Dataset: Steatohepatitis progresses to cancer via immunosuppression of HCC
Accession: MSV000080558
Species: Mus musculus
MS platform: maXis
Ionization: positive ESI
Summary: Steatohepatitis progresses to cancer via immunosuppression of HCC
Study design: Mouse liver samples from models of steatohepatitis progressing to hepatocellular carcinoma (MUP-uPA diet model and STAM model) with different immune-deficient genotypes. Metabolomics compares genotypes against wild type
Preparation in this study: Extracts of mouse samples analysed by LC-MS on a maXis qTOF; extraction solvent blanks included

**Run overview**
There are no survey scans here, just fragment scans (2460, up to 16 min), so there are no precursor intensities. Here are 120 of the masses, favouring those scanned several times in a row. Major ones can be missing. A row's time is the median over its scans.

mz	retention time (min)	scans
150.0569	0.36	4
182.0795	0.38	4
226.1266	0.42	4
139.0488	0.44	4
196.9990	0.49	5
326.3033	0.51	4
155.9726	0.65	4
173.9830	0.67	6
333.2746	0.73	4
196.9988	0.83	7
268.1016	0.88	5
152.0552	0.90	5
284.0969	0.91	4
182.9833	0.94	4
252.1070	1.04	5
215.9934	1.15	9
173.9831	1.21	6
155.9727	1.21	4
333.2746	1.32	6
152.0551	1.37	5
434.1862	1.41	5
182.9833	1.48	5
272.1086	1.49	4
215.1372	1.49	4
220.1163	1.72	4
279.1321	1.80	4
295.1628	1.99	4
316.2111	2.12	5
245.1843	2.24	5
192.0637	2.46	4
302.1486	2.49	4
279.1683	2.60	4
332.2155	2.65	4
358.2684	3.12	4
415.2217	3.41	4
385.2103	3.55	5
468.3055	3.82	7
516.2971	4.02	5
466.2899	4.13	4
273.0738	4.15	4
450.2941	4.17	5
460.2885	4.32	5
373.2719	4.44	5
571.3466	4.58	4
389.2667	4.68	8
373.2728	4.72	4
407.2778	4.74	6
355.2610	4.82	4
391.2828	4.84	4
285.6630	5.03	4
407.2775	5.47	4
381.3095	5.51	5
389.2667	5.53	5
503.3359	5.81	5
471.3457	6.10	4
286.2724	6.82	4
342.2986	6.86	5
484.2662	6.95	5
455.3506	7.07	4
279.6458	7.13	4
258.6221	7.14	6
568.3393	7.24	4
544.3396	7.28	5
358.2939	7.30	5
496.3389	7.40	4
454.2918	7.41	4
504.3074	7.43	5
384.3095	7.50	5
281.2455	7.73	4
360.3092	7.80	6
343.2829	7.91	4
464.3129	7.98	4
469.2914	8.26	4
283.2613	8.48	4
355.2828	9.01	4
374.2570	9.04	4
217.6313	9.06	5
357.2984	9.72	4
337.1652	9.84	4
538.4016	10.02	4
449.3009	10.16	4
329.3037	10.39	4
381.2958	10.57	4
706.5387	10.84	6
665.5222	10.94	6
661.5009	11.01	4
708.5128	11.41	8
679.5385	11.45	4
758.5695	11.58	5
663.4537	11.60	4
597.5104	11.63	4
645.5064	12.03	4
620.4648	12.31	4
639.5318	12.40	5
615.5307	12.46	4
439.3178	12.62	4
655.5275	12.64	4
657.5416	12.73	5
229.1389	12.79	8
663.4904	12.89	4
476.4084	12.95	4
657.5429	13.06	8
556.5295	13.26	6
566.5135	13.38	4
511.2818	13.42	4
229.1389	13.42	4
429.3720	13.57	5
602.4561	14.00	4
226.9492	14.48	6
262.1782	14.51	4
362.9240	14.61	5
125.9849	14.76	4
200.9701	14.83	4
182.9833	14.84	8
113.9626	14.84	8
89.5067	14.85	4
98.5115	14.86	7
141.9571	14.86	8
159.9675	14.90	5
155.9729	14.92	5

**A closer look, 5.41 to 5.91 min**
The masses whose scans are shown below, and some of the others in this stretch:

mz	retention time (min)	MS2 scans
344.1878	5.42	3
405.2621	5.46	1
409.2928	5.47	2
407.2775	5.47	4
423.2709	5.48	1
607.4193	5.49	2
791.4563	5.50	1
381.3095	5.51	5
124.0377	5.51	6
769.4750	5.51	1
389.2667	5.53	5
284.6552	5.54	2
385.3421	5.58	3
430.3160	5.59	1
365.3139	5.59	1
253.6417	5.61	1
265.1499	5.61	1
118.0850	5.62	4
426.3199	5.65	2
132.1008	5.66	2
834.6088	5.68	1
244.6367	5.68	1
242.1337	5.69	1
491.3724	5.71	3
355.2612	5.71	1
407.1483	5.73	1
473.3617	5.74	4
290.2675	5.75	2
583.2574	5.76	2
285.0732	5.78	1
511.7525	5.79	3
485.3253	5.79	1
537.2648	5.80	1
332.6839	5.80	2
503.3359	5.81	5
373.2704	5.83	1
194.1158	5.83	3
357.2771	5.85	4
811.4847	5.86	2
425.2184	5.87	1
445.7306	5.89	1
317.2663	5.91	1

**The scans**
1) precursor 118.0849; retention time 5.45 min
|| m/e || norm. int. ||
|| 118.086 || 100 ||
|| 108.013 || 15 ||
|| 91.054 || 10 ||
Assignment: Tentative composition C5H12NO2+. This scan alone may not settle the call.

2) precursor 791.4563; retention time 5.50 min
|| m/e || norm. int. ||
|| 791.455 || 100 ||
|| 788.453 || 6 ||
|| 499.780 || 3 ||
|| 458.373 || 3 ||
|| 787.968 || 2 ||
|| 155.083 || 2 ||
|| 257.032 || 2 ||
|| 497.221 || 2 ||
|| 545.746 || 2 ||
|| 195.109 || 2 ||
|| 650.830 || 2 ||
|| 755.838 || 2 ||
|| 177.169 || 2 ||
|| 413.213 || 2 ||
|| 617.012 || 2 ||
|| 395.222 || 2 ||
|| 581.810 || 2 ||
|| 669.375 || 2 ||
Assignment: Ion formula C41H68NaO13+; adduct and structure open. Another ion of the same compound would help confirm this.

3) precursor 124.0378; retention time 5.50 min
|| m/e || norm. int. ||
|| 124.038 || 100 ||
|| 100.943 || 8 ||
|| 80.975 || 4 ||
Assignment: Tentative composition C6H6NO2+. This scan alone may not settle the call.

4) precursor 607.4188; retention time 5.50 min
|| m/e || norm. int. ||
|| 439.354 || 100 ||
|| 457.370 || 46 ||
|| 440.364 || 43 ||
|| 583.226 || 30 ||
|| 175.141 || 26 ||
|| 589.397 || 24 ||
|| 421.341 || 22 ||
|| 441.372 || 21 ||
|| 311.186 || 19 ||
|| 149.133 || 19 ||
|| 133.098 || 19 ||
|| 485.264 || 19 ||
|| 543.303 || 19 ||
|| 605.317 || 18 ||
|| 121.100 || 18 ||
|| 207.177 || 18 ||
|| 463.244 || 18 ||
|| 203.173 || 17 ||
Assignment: Assigned ions: 441.372 C30H49O2+, 439.354 C30H47O2+, 121.100 C9H13+. Tentative composition C35H59O8+. Much of the strong signal is not assigned to this ion.

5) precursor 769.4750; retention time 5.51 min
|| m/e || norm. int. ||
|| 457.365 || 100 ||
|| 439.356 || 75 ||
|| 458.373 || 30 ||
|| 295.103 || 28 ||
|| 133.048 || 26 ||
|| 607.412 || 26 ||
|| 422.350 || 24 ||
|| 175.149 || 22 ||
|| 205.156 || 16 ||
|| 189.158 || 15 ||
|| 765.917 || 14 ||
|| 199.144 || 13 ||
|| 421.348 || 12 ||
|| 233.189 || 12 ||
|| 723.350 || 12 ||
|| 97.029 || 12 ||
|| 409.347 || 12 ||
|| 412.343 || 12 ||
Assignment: Tentative composition C41H69O13+. This scan alone may not settle the call. Confidence 0.81.

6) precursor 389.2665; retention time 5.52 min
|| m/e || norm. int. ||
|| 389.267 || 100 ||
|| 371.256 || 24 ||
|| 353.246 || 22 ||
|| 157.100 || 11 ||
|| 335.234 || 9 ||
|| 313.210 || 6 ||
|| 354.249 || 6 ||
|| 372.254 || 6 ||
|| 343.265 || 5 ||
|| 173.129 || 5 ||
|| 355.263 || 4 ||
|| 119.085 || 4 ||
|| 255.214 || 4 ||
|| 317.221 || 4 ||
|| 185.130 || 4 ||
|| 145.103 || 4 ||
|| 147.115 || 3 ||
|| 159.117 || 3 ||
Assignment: Assigned ions: 371.256 C24H35O3+, 353.246 C24H33O2+. Ion formula C24H37O4+; adduct and structure open. Confidence 0.99. Class: Steroids and steroid derivatives.
Possible structures (probability): 3,12-Diketocholanic acid, CC(CCC(=O)O)C1CCC2C3CCC4CC(=O)CCC4(C)C3CC(=O)C12C as [M+H]+: 0.10; CC(CCC(=O)O)C1CCC2C3C(O)C(O)C4CC(O)CCC4(C)C3CC(O)C12C as [M+H-2H2O]+: 0.07; 3,7-Diketocholanic acid, CC(CCC(=O)O)C1CCC2C3C(=O)CC4CC(=O)CCC4(C)C3CCC12C as [M+H]+: 0.04; 3beta,7alpha,12alpha-Trihydroxychol-5-en-24-oic Acid, CC(CCC(=O)O)C1CCC2C3C(O)C=C4CC(O)CCC4(C)C3CC(O)C12C as [M+H-H2O]+: 0.03; something else: 0.76

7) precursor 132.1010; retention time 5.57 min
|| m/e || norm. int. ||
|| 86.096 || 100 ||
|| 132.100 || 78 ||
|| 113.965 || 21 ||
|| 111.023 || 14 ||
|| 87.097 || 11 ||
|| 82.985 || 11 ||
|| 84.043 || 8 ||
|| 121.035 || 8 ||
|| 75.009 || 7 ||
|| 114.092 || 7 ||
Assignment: Precursor loses CH2O2 to 86.096. [M+H]+ of C6H13NO2; a weak lead is Leucine, CC(C)CC(N)C(=O)O or something close to it. Confidence 0.67. Class: Carboxylic acids and derivatives. This scan alone may not settle the call.

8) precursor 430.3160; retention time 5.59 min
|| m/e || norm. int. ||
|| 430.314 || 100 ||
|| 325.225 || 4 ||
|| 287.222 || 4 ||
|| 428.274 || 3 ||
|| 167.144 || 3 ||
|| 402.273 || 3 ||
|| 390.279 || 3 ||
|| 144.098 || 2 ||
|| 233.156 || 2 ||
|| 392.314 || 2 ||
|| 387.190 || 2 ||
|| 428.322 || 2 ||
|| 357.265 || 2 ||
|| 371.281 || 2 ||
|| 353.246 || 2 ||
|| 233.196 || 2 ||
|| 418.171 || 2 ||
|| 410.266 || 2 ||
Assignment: Ion formula C23H44NO6+; adduct and structure open. This scan alone may not settle the call.

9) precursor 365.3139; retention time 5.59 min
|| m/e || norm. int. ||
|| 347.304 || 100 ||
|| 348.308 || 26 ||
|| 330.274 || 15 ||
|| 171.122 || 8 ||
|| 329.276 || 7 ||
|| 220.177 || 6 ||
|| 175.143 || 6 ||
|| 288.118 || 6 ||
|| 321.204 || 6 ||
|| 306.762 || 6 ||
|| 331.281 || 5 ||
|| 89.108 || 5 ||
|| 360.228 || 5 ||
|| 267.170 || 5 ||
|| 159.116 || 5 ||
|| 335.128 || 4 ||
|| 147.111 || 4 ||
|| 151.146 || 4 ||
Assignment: Precursor loses H2O + NH3 to 330.274. Ion formula C22H41N2O2+; adduct and structure open. This scan alone may not settle the call. Confidence 0.92.

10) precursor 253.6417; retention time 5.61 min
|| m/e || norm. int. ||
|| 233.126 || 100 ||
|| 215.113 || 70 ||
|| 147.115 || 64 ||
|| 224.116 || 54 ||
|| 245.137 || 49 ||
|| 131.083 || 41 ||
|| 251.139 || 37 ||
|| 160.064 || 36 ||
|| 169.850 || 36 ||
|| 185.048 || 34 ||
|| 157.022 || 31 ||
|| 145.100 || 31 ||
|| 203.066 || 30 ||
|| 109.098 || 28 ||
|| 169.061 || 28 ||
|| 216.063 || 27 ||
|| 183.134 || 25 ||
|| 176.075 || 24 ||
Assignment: Not annotated.

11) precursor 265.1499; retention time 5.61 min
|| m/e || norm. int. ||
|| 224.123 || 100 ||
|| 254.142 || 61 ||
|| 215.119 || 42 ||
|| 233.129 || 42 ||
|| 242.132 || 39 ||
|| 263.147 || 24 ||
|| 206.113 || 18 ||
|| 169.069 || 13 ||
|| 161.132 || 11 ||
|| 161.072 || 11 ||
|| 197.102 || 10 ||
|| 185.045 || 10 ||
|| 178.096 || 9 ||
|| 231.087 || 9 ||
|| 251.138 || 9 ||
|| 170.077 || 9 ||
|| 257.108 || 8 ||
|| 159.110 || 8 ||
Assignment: Unknown.

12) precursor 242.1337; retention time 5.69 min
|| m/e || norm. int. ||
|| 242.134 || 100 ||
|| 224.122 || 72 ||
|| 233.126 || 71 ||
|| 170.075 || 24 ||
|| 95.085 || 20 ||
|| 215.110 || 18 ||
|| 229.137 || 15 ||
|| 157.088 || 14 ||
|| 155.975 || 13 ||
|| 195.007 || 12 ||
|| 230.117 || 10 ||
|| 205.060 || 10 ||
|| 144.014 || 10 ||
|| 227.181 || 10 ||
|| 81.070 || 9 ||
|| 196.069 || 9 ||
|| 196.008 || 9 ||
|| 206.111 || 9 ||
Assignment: Precursor loses H2O to 224.122, 2 H2O to 206.111. By mass alone: 95.085 C7H11+, 81.070 C6H9+.

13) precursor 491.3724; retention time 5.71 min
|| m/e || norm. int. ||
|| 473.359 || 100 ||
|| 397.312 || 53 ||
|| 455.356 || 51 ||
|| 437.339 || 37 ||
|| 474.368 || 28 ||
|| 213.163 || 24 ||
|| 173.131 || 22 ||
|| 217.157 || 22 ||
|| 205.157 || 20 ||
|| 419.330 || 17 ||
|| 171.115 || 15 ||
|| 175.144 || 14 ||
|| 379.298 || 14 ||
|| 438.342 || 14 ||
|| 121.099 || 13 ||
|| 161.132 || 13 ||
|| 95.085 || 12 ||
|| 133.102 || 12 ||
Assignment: Precursor loses H2O to 473.359, 3 H2O to 437.339. Likely formula C30H50O5 ([M+H]+, ion C30H51O5+). Confidence 0.86.

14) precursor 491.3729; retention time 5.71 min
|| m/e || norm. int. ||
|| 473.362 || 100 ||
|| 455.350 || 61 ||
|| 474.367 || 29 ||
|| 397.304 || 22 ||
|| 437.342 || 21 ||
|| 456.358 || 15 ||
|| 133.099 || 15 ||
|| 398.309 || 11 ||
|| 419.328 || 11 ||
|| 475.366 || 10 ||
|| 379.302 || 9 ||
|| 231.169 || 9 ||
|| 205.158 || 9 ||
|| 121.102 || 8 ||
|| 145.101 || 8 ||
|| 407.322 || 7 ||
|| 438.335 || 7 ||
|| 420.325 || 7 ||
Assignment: Precursor loses H2O to 473.362, 2 H2O to 455.350, 3 H2O to 437.342. Likely formula C30H50O5 ([M+H]+, ion C30H51O5+). Confidence 0.87.

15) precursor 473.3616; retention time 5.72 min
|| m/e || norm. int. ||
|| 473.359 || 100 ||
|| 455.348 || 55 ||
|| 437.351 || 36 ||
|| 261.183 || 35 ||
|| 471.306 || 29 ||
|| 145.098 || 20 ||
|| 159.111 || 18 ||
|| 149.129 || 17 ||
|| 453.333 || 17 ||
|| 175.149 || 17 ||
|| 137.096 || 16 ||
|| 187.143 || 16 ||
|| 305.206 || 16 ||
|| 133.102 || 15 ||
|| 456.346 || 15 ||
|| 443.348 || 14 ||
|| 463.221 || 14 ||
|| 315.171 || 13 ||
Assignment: Elutes with scan 13, and the two masses fit one molecule, C30H50O5, as [M+H]+ there and [M+H-H2O]+ here. That would make the ion C30H49O4+.

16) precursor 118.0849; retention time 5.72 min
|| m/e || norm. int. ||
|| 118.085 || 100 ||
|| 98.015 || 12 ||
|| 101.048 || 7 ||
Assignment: Tentative composition C5H12NO2+. This scan alone may not settle the call.

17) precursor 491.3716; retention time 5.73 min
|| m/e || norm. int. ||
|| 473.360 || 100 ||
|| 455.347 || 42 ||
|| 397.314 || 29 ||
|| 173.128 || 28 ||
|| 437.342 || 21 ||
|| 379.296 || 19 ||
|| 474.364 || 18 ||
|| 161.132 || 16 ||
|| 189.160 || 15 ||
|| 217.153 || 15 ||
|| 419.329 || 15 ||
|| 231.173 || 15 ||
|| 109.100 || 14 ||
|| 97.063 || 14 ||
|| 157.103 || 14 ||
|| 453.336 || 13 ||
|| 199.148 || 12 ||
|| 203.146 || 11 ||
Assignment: Precursor loses H2O to 473.360, 2 H2O to 455.347. Likely formula C30H50O5 ([M+H]+, ion C30H51O5+). Confidence 0.83.

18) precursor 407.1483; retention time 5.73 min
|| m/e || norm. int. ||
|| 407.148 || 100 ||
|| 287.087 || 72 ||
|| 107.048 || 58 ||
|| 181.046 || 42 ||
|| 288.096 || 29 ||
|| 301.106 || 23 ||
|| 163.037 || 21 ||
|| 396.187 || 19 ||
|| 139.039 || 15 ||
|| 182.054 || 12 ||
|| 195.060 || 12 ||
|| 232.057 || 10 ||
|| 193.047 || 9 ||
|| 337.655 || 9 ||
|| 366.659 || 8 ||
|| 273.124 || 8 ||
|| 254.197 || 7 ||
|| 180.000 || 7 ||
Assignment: Tentative composition C24H23O6+. Confidence 0.75.
Possible structures for C24H22O6 [M+H]+ (probability): COc1ccc(C2CC(c3ccc(O)cc3)Oc3cc(O)ccc32)c(O)c1C(C)=O: 0.19; COc1cc(O)c(C(C)=O)cc1C1CC(c2ccc(O)cc2)Oc2cc(O)ccc21: 0.14; COc1cc(O)c(C(C)=O)cc1C1c2ccc(O)cc2OCC1c1ccc(O)cc1: 0.09; something else: 0.58

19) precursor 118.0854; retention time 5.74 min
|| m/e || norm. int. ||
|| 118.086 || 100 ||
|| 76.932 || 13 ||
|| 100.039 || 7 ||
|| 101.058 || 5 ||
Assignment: Precursor loses NH3 to 101.058. Tentative composition C5H12NO2+.

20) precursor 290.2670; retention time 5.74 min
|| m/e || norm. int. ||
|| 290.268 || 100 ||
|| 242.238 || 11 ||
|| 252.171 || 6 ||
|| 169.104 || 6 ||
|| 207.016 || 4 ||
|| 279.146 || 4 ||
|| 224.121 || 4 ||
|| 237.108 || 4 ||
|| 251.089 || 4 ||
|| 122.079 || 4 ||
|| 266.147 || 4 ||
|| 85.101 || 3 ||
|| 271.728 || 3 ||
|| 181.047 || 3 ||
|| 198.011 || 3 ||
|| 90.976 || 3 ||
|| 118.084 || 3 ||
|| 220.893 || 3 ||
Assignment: Tentative composition C16H36NO3+. This scan alone may not settle the call.

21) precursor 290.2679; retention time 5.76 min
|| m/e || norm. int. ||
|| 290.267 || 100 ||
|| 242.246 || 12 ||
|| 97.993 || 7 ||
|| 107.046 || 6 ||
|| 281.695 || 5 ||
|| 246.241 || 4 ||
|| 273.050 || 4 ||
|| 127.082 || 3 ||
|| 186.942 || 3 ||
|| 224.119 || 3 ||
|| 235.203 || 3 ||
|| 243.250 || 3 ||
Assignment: Tentative composition C16H36NO3+.

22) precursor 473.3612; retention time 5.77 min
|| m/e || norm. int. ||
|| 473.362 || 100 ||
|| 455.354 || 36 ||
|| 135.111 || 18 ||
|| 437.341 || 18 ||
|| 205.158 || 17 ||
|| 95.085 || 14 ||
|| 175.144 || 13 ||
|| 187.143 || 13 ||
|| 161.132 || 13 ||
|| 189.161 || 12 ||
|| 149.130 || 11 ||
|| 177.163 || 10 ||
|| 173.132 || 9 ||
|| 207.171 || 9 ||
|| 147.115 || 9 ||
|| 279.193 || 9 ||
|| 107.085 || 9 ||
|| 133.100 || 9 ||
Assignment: Comes out with scan 13, and together they fit one molecule, C30H50O5, as [M+H]+ there and [M+H-H2O]+ here. So this ion is probably C30H49O4+.

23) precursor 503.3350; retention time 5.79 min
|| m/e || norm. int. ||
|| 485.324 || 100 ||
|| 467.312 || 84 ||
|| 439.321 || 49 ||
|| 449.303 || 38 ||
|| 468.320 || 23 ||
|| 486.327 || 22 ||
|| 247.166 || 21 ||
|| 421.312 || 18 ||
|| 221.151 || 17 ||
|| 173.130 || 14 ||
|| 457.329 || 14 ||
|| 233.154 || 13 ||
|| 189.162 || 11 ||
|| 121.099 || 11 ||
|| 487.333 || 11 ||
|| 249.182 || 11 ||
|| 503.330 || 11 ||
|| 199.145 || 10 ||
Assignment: Precursor loses H2O to 485.324, 2 H2O to 467.312, CH2O2 to 457.329, 3 H2O to 449.303. Likely formula C30H46O6 ([M+H]+, ion C30H47O6+). Confidence 0.88. Class: Prenol lipids.

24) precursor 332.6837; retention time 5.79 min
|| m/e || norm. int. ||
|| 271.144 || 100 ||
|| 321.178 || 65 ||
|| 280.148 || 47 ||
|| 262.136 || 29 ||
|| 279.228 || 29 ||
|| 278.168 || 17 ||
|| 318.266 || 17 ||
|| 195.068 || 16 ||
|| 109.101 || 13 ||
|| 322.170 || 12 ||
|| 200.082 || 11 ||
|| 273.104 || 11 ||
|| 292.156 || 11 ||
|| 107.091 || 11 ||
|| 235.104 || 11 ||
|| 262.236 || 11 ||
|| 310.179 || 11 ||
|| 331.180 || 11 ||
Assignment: By mass alone: 109.101 C8H13+.

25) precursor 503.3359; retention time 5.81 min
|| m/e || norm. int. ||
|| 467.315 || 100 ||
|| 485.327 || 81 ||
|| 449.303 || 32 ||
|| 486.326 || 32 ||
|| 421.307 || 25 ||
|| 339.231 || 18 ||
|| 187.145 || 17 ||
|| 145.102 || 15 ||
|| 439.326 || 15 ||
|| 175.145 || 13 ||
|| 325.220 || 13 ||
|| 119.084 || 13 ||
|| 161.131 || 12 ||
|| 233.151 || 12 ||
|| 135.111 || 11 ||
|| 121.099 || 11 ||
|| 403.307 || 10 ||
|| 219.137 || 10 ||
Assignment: Precursor loses 2 H2O to 467.315, 3 H2O to 449.303. Assigned ions: 467.315 C30H43O4+, 449.303 C30H41O3+. Likely formula C30H46O6 ([M+H]+, ion C30H47O6+). Confidence 0.85. Class: Prenol lipids.

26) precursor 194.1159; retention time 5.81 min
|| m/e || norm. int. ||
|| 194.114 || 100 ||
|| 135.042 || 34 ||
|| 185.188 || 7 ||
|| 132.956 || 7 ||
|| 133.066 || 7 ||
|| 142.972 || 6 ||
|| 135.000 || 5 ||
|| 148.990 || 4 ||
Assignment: Precursor loses C3H9N to 135.042. Ion formula C11H16NO2+; adduct and structure open. This scan alone may not settle the call.

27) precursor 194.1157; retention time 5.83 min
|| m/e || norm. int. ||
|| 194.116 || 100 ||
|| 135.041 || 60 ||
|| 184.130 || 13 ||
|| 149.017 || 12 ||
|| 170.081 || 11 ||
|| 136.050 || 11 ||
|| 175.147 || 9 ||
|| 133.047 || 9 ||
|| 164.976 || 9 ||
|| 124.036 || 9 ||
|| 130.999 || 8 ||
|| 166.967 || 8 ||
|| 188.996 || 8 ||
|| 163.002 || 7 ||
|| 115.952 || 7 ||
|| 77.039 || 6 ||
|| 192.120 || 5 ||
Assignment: Precursor loses C3H9N to 135.041. Tentative composition C11H16NO2+. This scan alone may not settle the call.

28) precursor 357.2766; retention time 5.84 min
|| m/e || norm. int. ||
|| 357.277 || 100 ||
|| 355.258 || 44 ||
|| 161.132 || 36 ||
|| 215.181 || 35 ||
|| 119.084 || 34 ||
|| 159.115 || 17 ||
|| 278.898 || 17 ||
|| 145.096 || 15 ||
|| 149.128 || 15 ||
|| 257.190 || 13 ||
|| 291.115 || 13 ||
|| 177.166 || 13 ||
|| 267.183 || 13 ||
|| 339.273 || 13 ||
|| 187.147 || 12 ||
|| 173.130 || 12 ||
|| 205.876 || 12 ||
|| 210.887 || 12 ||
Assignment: Ion formula C24H37O2+; adduct and structure open. This scan alone may not settle the call.

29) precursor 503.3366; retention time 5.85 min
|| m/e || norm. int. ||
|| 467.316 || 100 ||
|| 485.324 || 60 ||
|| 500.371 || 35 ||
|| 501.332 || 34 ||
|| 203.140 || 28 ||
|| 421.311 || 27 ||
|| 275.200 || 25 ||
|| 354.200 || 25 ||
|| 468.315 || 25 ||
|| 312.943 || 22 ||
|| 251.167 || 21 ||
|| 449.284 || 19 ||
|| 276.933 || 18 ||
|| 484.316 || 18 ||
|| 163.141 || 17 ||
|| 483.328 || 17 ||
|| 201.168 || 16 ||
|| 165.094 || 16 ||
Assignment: Precursor loses H2O to 485.324, 2 H2O to 467.316. Tentative composition C30H47O6+. Much of the strong signal is not assigned to this ion.

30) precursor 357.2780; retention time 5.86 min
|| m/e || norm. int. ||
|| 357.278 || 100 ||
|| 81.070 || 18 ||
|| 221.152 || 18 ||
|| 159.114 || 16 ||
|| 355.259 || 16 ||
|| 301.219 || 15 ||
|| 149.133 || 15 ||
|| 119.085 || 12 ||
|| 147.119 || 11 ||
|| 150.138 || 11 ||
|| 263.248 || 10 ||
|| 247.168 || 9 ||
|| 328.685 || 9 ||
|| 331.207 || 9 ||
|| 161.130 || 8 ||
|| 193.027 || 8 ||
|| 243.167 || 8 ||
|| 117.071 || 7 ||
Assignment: Fragment formulas: 221.152 C14H21O2+, 159.114 C12H15+, 119.085 C9H11+, 81.070 C6H9+. Tentative composition C24H37O2+.

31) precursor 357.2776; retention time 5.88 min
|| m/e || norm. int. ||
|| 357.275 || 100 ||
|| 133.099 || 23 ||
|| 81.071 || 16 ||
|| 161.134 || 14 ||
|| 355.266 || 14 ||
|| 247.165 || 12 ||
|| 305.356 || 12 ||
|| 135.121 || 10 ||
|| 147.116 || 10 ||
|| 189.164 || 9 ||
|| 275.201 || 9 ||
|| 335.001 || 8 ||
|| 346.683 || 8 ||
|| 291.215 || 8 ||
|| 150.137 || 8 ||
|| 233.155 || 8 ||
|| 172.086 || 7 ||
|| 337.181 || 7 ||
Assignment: Tentative composition C24H37O2+.

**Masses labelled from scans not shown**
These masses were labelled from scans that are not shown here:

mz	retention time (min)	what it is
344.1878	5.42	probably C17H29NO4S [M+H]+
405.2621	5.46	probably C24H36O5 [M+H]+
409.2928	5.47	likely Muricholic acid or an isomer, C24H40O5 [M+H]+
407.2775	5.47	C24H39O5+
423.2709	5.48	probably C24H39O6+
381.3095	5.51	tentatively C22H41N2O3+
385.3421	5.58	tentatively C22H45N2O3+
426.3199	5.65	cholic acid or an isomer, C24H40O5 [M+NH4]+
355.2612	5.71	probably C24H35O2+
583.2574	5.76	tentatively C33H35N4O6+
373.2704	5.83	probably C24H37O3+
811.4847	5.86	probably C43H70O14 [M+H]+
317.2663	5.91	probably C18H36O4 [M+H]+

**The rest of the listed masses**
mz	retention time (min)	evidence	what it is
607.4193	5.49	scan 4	tentatively C35H59O8+ (the spectrum may be mixed)
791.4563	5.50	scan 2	probably C41H68NaO13+
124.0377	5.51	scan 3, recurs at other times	tentatively C6H6NO2+ (perhaps background, or a peak's tail)
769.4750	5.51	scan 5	tentatively C41H69O13+
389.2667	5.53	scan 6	C24H37O4+
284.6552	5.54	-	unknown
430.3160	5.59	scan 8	probably C23H44NO6+
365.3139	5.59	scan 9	probably C22H41N2O2+
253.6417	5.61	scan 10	unknown
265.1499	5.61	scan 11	unknown
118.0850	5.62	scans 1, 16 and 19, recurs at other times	tentatively C5H12NO2+ (perhaps background, or a peak's tail)
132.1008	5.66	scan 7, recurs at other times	tentatively Leucine or an isomer, C6H13NO2 [M+H]+ (perhaps background, or a peak's tail)
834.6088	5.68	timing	probably [2M+NH4]+ of the molecule that gives 426.3199 (cholic acid or an isomer)
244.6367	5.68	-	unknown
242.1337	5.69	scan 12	unknown
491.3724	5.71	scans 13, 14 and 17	probably C30H50O5 [M+H]+
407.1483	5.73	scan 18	tentatively C24H23O6+
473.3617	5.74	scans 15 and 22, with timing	probably [M+H-H2O]+ of the molecule that gives 491.3724 (C30H50O5)
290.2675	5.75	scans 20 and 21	tentatively C16H36NO3+
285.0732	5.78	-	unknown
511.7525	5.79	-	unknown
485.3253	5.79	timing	probably [M+H-H2O]+ of the molecule that gives 503.3359 (C30H46O6)
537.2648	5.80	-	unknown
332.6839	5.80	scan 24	unknown
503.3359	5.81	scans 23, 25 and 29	probably C30H46O6 [M+H]+
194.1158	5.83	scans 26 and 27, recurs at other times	probably C11H16NO2+ (perhaps background, or a peak's tail)
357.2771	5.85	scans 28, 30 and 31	probably C24H37O2+
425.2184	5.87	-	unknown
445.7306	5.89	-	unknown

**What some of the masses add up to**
- At 5.65 min, 2 masses probably come from one molecule, cholic acid or an isomer (C24H40O5): 426.3199 [M+NH4]+ and 834.6088 [2M+NH4]+.
- At 5.71 min, 2 masses probably come from one molecule, C30H50O5: 491.3724 [M+H]+ and 473.3617 [M+H-H2O]+.
- At 5.81 min, 2 masses probably come from one molecule, C30H46O6: 503.3359 [M+H]+ and 485.3253 [M+H-H2O]+.